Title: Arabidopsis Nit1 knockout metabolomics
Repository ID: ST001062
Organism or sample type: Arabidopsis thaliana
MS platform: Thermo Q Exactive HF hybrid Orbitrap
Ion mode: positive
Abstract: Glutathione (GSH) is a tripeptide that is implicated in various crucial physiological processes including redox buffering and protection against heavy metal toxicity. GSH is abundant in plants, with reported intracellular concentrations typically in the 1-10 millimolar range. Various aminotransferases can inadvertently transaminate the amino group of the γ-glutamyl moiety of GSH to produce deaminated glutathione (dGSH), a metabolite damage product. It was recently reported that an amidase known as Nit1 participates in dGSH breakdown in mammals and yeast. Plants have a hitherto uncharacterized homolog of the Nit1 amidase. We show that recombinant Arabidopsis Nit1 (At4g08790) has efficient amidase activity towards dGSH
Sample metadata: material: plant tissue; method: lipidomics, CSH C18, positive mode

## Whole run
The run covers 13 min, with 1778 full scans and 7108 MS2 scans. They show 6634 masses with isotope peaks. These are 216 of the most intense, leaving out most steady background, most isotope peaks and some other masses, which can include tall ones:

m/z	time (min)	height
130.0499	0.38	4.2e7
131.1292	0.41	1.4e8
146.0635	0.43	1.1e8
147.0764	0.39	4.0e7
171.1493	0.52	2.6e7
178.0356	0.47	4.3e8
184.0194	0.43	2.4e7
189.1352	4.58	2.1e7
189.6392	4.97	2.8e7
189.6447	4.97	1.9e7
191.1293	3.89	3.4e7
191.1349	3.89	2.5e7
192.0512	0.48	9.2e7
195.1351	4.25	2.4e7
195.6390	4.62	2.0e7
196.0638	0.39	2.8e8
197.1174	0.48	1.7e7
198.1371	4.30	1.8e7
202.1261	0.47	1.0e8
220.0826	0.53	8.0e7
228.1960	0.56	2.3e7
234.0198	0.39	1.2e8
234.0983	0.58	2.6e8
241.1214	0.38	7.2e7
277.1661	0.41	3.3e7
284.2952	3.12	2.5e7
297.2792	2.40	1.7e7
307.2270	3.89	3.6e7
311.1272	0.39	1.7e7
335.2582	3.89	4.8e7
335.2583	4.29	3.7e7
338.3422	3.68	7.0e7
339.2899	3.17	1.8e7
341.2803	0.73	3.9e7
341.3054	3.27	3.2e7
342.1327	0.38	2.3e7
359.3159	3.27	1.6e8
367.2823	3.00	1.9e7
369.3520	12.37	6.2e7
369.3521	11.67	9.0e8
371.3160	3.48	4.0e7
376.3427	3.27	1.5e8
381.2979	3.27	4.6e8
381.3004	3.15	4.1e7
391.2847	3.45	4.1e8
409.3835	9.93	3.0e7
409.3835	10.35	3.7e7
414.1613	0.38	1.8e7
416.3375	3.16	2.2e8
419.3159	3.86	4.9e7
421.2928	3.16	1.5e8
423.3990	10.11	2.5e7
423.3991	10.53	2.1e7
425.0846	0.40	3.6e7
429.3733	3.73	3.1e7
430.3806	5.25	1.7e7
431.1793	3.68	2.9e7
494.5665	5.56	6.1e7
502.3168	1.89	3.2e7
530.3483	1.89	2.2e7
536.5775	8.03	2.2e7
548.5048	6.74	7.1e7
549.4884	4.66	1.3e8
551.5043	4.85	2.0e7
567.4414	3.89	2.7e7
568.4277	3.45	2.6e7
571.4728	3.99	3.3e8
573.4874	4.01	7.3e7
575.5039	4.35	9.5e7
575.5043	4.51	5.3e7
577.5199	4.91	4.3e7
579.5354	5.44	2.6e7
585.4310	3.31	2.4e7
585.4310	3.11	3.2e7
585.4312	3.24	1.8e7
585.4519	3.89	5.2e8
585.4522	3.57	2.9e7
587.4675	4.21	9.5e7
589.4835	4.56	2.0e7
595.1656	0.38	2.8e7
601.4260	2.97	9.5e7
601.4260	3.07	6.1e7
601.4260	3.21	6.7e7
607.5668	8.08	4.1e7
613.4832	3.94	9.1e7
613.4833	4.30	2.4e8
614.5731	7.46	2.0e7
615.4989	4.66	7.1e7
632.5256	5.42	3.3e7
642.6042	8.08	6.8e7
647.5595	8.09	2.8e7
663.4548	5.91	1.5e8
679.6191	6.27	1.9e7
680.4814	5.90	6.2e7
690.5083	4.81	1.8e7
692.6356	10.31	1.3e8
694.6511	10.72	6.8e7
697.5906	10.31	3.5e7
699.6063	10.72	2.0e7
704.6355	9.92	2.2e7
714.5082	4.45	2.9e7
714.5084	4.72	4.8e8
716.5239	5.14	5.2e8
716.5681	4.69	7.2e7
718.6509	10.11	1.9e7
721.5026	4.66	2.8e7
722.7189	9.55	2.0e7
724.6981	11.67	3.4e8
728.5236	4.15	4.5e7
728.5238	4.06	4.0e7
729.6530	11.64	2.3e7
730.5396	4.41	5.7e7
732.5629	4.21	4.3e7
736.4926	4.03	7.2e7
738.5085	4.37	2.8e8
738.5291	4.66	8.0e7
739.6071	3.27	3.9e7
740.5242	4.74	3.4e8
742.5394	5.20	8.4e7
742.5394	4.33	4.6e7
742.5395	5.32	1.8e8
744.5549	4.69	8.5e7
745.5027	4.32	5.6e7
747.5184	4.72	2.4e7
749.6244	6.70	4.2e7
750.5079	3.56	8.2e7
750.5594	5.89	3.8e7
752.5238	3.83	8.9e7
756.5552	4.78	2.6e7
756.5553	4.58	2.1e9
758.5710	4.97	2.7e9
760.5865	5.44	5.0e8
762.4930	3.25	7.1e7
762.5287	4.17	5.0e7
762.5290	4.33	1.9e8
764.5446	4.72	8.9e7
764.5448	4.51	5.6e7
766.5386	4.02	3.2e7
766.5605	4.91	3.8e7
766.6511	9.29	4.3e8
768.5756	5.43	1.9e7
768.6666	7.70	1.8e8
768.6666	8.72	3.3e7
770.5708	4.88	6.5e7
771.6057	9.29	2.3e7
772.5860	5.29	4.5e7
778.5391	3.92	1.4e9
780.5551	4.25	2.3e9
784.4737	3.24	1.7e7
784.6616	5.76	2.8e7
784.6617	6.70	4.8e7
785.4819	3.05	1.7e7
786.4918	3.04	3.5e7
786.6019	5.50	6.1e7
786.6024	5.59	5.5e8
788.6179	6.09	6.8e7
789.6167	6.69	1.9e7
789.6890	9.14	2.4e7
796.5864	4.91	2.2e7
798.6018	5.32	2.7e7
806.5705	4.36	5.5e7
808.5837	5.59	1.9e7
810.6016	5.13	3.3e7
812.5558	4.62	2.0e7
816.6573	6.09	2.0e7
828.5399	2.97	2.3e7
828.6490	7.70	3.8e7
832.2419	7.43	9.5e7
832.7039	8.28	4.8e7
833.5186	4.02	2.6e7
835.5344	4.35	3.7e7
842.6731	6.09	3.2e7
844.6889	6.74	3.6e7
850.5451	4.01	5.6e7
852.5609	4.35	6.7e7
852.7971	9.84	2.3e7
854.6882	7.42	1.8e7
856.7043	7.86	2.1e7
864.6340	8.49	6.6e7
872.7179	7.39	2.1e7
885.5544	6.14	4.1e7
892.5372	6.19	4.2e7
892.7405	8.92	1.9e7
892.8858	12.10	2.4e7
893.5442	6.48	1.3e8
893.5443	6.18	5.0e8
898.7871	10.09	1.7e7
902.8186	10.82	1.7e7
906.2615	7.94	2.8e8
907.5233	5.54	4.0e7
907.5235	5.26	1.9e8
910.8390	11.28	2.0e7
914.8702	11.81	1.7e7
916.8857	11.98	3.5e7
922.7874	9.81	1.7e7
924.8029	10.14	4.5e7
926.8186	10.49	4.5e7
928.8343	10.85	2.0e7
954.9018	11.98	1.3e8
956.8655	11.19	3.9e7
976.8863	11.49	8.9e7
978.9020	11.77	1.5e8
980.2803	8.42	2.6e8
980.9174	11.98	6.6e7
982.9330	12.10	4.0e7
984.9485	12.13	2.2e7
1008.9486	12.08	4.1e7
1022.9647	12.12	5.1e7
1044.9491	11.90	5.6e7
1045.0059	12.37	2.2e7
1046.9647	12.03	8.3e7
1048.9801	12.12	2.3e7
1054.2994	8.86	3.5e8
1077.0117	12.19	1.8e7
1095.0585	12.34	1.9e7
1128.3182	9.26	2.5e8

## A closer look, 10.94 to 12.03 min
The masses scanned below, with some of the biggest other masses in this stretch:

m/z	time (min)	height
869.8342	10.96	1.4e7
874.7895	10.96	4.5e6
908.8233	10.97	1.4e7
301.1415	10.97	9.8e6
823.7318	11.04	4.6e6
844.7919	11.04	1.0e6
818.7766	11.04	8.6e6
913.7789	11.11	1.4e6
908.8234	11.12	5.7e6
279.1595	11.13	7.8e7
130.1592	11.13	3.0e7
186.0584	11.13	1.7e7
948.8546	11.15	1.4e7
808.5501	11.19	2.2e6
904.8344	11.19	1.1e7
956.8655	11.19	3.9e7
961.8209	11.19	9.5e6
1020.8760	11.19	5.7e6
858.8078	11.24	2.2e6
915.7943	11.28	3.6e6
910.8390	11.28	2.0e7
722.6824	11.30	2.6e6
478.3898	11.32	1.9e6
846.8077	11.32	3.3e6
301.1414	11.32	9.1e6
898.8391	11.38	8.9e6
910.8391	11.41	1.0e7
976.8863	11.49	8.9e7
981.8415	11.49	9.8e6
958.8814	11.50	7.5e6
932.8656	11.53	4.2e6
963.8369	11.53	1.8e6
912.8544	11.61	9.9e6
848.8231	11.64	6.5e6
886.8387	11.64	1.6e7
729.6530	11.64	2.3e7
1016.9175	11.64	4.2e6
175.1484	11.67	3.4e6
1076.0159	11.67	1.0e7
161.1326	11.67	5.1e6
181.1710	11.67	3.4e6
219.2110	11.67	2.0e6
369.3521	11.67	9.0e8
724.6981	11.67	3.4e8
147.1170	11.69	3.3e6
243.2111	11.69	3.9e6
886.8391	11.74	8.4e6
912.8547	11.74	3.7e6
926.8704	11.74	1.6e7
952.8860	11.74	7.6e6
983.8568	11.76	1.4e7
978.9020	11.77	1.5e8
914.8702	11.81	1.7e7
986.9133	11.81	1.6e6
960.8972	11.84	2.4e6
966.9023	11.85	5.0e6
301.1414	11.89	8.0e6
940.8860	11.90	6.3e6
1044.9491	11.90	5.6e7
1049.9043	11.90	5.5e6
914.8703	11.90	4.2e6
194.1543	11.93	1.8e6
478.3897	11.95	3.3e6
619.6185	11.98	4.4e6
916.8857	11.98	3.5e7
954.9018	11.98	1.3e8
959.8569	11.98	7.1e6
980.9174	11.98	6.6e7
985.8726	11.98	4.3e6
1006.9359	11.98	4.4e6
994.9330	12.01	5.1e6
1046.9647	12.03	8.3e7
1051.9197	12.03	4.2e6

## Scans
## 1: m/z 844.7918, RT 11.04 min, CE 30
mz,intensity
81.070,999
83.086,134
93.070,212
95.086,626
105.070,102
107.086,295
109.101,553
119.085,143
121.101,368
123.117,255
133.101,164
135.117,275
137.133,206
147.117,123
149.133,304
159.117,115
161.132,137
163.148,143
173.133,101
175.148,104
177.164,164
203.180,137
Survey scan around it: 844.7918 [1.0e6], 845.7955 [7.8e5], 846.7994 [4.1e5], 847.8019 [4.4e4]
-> Low-mass fragments fit 173.133 C13H17+, 163.148 C12H19+, 161.132 C12H17+, 159.117 C12H15+, 149.133 C11H17+, 147.117 C11H15+, 137.133 C10H17+, 135.117 C10H15+, 133.101 C10H13+, 123.117 C9H15+, 119.085 C9H11+, 109.101 C8H13+, 107.086 C8H11+, 105.070 C8H9+, 95.086 C7H11+, 93.070 C7H9+, 83.086 C6H11+, 81.070 C6H9+.

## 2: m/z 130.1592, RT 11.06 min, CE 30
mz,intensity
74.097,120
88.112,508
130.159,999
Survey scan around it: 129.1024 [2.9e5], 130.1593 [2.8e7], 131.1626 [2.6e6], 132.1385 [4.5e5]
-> The ion is C8H20N+. Estimated probability 1.00.
Peak formulas, by exact mass: 130.159: C8H20N+ (precursor); 88.112: C5H14N+ (C3H6 lost); 74.097: C4H12N+ (C4H8 lost)

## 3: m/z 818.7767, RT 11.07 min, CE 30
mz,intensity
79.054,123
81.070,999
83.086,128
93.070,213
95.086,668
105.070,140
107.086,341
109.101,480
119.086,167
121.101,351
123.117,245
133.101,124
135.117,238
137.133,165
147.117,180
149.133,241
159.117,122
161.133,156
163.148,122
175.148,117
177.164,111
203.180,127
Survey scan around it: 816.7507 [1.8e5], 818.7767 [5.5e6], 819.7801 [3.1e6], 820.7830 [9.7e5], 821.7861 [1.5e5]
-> Low-mass fragments fit 163.148 C12H19+, 161.133 C12H17+, 159.117 C12H15+, 149.133 C11H17+, 147.117 C11H15+, 137.133 C10H17+, 135.117 C10H15+, 133.101 C10H13+, 123.117 C9H15+, 119.086 C9H11+, 109.101 C8H13+, 107.086 C8H11+, 105.070 C8H9+, 95.086 C7H11+, 93.070 C7H9+, 83.086 C6H11+, 81.070 C6H9+, 79.054 C6H7+.

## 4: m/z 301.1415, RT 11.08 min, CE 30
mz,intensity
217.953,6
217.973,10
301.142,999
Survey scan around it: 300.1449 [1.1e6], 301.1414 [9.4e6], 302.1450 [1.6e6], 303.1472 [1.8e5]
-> The ion is C16H22NaO4+. Another ion of the same compound would help confirm this.

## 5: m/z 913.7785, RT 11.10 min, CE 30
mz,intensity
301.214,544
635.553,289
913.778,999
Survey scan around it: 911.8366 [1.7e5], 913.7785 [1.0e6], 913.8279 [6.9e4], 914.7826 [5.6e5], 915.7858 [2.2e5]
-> Ion formula probably C63H102NaO2+. Another ion of the same compound would help confirm this. Estimated probability 0.71.
Peak formulas, by exact mass: 913.778: C63H102NaO2+ (precursor); 301.214: C18H30NaO2+

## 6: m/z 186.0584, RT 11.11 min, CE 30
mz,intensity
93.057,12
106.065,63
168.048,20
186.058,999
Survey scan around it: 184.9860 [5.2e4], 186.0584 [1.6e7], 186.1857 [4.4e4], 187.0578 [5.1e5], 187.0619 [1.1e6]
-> Ion formula probably C8H12NO2S+. This spectrum alone may not be enough to confirm it. Estimated probability 0.82.
Peak formulas, by exact mass: 186.058: C8H12NO2S+ (precursor); 168.048: C8H10NOS+ (H2O lost); 106.065: C7H8N+ (CH4O2S lost); 93.057: C6H7N+•

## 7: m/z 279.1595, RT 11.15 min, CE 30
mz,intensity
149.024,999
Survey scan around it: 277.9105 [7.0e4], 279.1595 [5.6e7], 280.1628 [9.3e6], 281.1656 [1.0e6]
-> Tentatively Dibutyl phthalate, CCCCOC(=O)c1ccccc1C(=O)OCCCC or a related isomer (C16H22O4, [M+H]+). Estimated probability 0.61. Likely class: Benzene and substituted derivatives.
Peak formulas, by exact mass: 149.024: C8H5O3+
Structure candidates for C16H22O4 [M+H]+, most likely first: Dibutyl phthalate, CCCCOC(=O)c1ccccc1C(=O)OCCCC: 44%; Diisobutyl phthalate, CC(C)COC(=O)c1ccccc1C(=O)OCC(C)C: 6%; Octyl hydrogen phthalate, CCCCCCCCOC(=O)c1ccccc1C(=O)O: 5%; none of these: 45%

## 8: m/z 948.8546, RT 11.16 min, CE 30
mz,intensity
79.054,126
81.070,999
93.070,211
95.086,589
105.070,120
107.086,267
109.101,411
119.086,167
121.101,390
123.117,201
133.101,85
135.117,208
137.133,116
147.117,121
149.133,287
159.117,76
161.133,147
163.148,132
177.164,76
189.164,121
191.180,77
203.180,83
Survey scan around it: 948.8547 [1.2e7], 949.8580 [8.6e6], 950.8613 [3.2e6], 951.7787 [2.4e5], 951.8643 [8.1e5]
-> Low-mass fragments fit 163.148 C12H19+, 161.133 C12H17+, 159.117 C12H15+, 149.133 C11H17+, 147.117 C11H15+, 137.133 C10H17+, 135.117 C10H15+, 133.101 C10H13+, 123.117 C9H15+, 119.086 C9H11+, 109.101 C8H13+, 107.086 C8H11+, 105.070 C8H9+, 95.086 C7H11+, 93.070 C7H9+, 81.070 C6H9+, 79.054 C6H7+.

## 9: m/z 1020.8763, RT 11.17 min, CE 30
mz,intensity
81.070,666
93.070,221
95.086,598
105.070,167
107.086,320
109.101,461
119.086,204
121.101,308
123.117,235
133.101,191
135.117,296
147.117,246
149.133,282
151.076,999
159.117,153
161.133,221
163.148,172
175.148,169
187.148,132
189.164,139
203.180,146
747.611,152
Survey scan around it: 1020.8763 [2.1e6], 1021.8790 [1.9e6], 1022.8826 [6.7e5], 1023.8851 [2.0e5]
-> Low-mass fragments fit 163.148 C12H19+, 161.133 C12H17+, 159.117 C12H15+, 151.076 C9H11O2+, 149.133 C11H17+, 147.117 C11H15+, 135.117 C10H15+, 133.101 C10H13+, 123.117 C9H15+, 119.086 C9H11+, 109.101 C8H13+, 107.086 C8H11+, 105.070 C8H9+, 95.086 C7H11+, 93.070 C7H9+, 81.070 C6H9+.

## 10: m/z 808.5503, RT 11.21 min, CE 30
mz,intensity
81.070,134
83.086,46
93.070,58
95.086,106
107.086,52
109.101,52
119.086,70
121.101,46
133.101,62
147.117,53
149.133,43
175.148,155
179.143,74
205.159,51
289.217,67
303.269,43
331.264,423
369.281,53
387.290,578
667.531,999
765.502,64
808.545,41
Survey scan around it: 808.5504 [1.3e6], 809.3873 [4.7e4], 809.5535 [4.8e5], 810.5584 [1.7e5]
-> Ion formula probably C45H79NO9P+. Estimated probability 0.88. Likely class: Glycerophospholipids.
Peak formulas, by exact mass: 808.545: C45H79NO9P+ (precursor); 667.531: C43H71O5+; 387.290: C25H39O3+; 331.264: C22H35O2+; 303.269: C21H35O+; 289.217: C19H29O2+; 205.159: C14H21O+; 179.143: C12H19O+; 175.148: C13H19+; 149.133: C11H17+; 147.117: C11H15+; 133.101: C10H13+; 119.086: C9H11+; 109.101: C8H13+; 107.086: C8H11+; 95.086: C7H11+; 93.070: C7H9+; 83.086: C6H11+; 81.070: C6H9+

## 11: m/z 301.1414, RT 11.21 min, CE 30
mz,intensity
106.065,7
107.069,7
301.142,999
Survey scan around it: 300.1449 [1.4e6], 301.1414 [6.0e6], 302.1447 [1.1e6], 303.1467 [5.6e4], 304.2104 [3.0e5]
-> Ion formula probably C16H22NaO4+. A better scan would help confirm this.

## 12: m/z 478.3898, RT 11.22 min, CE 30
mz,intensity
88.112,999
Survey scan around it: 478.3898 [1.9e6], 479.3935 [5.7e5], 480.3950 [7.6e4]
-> The ion is C29H52NO4+. Estimated probability 0.92. Likely class: Steroids and steroid derivatives.
Peak formulas, by exact mass: 88.112: C5H14N+

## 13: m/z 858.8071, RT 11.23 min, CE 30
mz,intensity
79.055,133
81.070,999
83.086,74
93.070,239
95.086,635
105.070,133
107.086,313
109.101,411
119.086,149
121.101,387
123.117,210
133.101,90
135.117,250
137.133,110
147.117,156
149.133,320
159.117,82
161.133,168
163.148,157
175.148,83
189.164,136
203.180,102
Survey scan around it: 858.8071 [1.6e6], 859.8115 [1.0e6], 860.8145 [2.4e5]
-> Low-mass fragments fit 163.148 C12H19+, 161.133 C12H17+, 159.117 C12H15+, 149.133 C11H17+, 147.117 C11H15+, 137.133 C10H17+, 135.117 C10H15+, 133.101 C10H13+, 123.117 C9H15+, 119.086 C9H11+, 109.101 C8H13+, 107.086 C8H11+, 105.070 C8H9+, 95.086 C7H11+, 93.070 C7H9+, 83.086 C6H11+, 81.070 C6H9+, 79.055 C6H7+.

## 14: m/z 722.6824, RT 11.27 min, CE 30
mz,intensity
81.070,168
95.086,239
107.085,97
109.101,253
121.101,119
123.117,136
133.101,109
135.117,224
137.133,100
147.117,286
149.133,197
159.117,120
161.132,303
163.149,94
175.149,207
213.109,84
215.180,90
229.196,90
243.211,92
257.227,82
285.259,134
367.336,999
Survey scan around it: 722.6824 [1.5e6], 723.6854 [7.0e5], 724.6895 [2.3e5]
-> Tentatively the lipid CE 22:2 (C49H84O2, [M+NH4]+). Estimated probability 0.96.
Peak formulas, by exact mass: 367.336: C27H43+; 257.227: C19H29+; 243.211: C18H27+; 229.196: C17H25+; 215.180: C16H23+; 175.149: C13H19+; 163.149: C12H19+; 161.132: C12H17+; 159.117: C12H15+; 149.133: C11H17+; 147.117: C11H15+; 137.133: C10H17+; 135.117: C10H15+; 133.101: C10H13+; 123.117: C9H15+; 109.101: C8H13+; 107.085: C8H11+; 95.086: C7H11+; 81.070: C6H9+

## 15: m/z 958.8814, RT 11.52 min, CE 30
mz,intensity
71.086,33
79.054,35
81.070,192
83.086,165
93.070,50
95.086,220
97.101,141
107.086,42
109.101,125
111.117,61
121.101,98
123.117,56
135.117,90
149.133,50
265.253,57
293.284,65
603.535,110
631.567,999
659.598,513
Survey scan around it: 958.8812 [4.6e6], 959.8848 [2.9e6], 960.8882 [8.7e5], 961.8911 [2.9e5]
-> Lipid: TG 58:3 (C61H112O6, [M+NH4]+).
Peak formulas, by exact mass: 659.598: C43H79O4+; 631.567: C41H75O4+; 603.535: C39H71O4+; 293.284: C20H37O+; 265.253: C18H33O+; 149.133: C11H17+; 135.117: C10H15+; 123.117: C9H15+; 111.117: C8H15+; 109.101: C8H13+; 107.086: C8H11+; 97.101: C7H13+; 95.086: C7H11+; 93.070: C7H9+; 83.086: C6H11+; 81.070: C6H9+

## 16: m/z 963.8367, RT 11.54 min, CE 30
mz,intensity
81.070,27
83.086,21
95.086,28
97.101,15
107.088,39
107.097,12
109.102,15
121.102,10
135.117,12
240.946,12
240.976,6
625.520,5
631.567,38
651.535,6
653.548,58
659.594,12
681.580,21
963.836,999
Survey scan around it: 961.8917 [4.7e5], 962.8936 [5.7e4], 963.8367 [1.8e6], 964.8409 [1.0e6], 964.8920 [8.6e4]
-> Comes out with scan 15, and together they fit one molecule, C61H112O6, as [M+NH4]+ there and [M+Na]+ here. The ion is then C61H112NaO6+.
Peak formulas, by exact mass: 963.836: C61H112NaO6+ (precursor); 681.580: C43H78NaO4+; 659.594: C41H80NaO4+; 653.548: C41H74NaO4+; 631.567: C41H75O4+; 625.520: C41H69O4+; 135.117: C10H15+; 109.102: C8H13+; 97.101: C7H13+; 95.086: C7H11+; 83.086: C6H11+; 81.070: C6H9+

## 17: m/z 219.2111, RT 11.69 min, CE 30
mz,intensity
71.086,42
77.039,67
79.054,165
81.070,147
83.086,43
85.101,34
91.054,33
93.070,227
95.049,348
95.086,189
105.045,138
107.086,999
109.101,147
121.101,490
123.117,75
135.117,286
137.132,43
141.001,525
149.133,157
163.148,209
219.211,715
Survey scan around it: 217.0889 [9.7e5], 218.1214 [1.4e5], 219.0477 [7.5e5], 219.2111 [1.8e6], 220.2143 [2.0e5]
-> The ion is C16H27+. Estimated probability 0.99.
Peak formulas, by exact mass: 219.211: C16H27+ (precursor); 163.148: C12H19+ (C4H8 lost); 149.133: C11H17+ (C5H10 lost); 137.132: C10H17+ (C6H10 lost); 135.117: C10H15+ (C6H12 lost); 123.117: C9H15+ (C7H12 lost); 109.101: C8H13+; 107.086: C8H11+; 95.086: C7H11+; 93.070: C7H9+; 83.086: C6H11+; 81.070: C6H9+; 79.054: C6H7+; 77.039: C6H5+; 71.086: C5H11+

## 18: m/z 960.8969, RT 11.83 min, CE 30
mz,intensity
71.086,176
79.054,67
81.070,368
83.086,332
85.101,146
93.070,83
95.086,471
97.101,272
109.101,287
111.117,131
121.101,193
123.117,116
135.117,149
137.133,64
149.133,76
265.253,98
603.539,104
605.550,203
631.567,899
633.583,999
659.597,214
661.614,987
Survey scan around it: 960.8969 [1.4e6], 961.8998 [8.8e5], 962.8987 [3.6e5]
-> Lipid: TG 58:2 (C61H114O6, [M+NH4]+).
Peak formulas, by exact mass: 661.614: C43H81O4+; 659.597: C43H79O4+; 633.583: C41H77O4+; 631.567: C41H75O4+; 605.550: C39H73O4+; 265.253: C18H33O+; 149.133: C11H17+; 137.133: C10H17+; 135.117: C10H15+; 123.117: C9H15+; 111.117: C8H15+; 109.101: C8H13+; 97.101: C7H13+; 95.086: C7H11+; 93.070: C7H9+; 85.101: C6H13+; 83.086: C6H11+; 81.070: C6H9+; 79.054: C6H7+; 71.086: C5H11+

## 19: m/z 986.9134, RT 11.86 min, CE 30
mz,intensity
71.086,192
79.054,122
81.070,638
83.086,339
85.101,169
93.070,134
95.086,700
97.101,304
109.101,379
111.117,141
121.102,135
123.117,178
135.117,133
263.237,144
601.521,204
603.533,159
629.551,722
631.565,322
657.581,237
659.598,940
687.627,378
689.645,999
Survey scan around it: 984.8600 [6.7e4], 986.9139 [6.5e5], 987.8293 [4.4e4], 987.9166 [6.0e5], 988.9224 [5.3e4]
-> Lipid: TG 60:3 (C63H116O6, [M+NH4]+).
Peak formulas, by exact mass: 689.645: C45H85O4+; 659.598: C43H79O4+; 657.581: C43H77O4+; 629.551: C41H73O4+; 601.521: C39H69O4+; 263.237: C18H31O+; 135.117: C10H15+; 123.117: C9H15+; 111.117: C8H15+; 109.101: C8H13+; 97.101: C7H13+; 95.086: C7H11+; 93.070: C7H9+; 85.101: C6H13+; 83.086: C6H11+; 81.070: C6H9+; 79.054: C6H7+; 71.086: C5H11+

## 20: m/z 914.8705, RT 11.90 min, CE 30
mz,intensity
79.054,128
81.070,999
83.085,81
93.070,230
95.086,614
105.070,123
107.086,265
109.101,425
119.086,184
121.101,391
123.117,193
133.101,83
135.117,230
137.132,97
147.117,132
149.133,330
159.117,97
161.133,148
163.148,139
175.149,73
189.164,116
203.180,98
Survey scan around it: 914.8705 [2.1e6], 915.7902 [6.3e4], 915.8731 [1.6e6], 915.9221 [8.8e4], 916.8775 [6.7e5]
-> Low-mass fragments fit 163.148 C12H19+, 161.133 C12H17+, 159.117 C12H15+, 149.133 C11H17+, 147.117 C11H15+, 137.132 C10H17+, 135.117 C10H15+, 133.101 C10H13+, 123.117 C9H15+, 119.086 C9H11+, 109.101 C8H13+, 107.086 C8H11+, 105.070 C8H9+, 95.086 C7H11+, 93.070 C7H9+, 83.085 C6H11+, 81.070 C6H9+, 79.054 C6H7+.

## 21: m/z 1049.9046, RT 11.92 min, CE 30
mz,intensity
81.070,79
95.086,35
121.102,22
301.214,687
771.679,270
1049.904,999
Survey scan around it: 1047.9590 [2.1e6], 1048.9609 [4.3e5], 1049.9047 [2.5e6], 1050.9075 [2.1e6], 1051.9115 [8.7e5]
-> Low-mass fragments fit 95.086 C7H11+, 81.070 C6H9+.

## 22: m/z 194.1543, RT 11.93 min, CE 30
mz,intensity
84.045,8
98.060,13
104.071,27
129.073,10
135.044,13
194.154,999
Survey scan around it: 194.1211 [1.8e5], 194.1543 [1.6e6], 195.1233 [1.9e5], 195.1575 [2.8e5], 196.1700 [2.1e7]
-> The ion is C12H20NO+. A better scan would help confirm this.

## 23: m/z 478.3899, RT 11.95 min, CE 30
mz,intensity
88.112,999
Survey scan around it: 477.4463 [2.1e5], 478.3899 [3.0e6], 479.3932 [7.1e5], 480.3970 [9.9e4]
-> Ion formula probably C29H52NO4+. Estimated probability 0.72. Likely class: Steroids and steroid derivatives.
Peak formulas, by exact mass: 88.112: C5H14N+

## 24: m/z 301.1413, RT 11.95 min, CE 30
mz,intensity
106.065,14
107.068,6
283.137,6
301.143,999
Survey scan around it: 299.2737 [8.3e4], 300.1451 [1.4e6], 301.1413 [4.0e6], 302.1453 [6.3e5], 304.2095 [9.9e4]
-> Ion formula probably C16H22NaO4+. A better scan would help confirm this.

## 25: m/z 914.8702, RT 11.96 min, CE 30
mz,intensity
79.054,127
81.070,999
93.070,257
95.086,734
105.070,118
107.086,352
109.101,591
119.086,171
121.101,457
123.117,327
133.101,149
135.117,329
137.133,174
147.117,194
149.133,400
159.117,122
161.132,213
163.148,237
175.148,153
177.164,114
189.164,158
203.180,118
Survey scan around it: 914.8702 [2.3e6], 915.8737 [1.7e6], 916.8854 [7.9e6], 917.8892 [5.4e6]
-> Low-mass fragments fit 163.148 C12H19+, 161.132 C12H17+, 159.117 C12H15+, 149.133 C11H17+, 147.117 C11H15+, 137.133 C10H17+, 135.117 C10H15+, 133.101 C10H13+, 123.117 C9H15+, 119.086 C9H11+, 109.101 C8H13+, 107.086 C8H11+, 105.070 C8H9+, 95.086 C7H11+, 93.070 C7H9+, 81.070 C6H9+, 79.054 C6H7+.

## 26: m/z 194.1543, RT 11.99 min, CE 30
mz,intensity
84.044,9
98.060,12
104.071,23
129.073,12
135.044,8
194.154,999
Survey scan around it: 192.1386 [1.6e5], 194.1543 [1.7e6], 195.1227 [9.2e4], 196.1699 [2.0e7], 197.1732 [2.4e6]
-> The ion is C12H20NO+. A better scan would help confirm this.

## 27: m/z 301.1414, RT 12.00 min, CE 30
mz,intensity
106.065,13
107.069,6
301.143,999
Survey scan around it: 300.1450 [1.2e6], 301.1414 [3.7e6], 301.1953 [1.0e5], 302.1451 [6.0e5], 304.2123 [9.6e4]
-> Ion formula probably C16H22NaO4+. A better scan would help confirm this.

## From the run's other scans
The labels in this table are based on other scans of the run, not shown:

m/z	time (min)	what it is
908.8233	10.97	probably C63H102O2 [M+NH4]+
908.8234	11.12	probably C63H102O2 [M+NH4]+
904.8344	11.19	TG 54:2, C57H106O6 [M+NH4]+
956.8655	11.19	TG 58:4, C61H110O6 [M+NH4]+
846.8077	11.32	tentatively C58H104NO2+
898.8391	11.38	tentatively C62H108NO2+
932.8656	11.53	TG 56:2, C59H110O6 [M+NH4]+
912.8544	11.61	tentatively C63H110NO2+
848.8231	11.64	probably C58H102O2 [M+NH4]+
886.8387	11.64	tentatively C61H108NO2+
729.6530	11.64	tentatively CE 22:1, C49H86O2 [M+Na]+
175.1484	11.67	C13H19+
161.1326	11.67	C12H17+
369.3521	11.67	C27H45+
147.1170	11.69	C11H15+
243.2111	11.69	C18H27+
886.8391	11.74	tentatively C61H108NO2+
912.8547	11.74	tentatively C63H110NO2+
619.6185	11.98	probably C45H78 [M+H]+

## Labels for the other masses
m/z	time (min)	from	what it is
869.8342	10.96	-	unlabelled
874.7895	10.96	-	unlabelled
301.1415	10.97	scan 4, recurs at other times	probably C16H22NaO4+ (perhaps background, or a peak's tail)
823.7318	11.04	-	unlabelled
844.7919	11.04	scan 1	unlabelled
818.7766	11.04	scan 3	unlabelled
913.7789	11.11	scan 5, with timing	probably [M+Na]+ of the molecule that gives 908.8234 (C63H102O2)
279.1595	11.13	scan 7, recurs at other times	tentatively Dibutyl phthalate or an isomer, C16H22O4 [M+H]+, usually a lab contaminant (perhaps background, or a peak's tail)
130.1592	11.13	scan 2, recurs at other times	C8H20N+ (perhaps background, or a peak's tail)
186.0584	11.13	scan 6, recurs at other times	tentatively C8H12NO2S+ (perhaps background, or a peak's tail)
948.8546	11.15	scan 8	unlabelled
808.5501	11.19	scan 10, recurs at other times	tentatively C45H79NO9P+ (perhaps background, or a peak's tail)
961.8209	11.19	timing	probably [M+Na]+ of the molecule that gives 956.8655 (TG 58:4)
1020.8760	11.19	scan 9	unlabelled
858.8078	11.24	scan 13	unlabelled
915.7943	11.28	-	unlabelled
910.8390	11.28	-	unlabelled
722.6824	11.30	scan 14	tentatively CE 22:2, C49H84O2 [M+NH4]+
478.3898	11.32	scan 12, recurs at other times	C29H52NO4+ (perhaps background, or a peak's tail)
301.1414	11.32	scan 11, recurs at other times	tentatively C16H22NaO4+ (perhaps background, or a peak's tail)
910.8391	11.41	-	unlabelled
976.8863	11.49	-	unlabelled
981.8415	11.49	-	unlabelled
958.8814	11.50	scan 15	TG 58:3, C61H112O6 [M+NH4]+
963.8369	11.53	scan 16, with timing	probably [M+Na]+ of the molecule that gives 958.8814 (TG 58:3)
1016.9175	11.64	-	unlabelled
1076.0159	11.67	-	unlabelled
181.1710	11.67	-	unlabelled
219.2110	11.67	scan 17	C16H27+
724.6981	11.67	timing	probably [M+NH4]+ of the molecule that gives 729.6530 (tentatively CE 22:1)
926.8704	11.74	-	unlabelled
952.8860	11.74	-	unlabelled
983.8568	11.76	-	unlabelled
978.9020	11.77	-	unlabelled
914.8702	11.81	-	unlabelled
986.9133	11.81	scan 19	TG 60:3, C63H116O6 [M+NH4]+
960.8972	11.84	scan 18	TG 58:2, C61H114O6 [M+NH4]+
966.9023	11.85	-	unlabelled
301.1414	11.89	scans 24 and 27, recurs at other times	tentatively C16H22NaO4+ (perhaps background, or a peak's tail)
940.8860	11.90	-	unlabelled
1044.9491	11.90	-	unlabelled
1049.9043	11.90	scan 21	unlabelled
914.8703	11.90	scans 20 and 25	unlabelled
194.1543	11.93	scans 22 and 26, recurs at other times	probably C12H20NO+ (perhaps background, or a peak's tail)
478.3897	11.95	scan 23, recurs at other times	tentatively C29H52NO4+ (perhaps background, or a peak's tail)
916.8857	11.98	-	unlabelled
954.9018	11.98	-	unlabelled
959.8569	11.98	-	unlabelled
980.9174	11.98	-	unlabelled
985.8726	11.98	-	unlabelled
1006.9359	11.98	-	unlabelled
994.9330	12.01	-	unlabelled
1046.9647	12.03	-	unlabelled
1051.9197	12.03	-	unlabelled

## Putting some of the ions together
- At 11.12 min, 2 masses probably come from one molecule, C63H102O2: 908.8234 [M+NH4]+ and 913.7789 [M+Na]+.
- At 11.19 min, 2 masses probably come from one molecule, TG 58:4 (C61H110O6): 956.8655 [M+NH4]+ and 961.8209 [M+Na]+.
- At 11.50 min, 2 masses probably come from one molecule, TG 58:3 (C61H112O6): 958.8814 [M+NH4]+ and 963.8369 [M+Na]+.
- At 11.64 min, 2 masses probably come from one molecule, tentatively CE 22:1 (C49H86O2): 729.6530 [M+Na]+ and 724.6981 [M+NH4]+.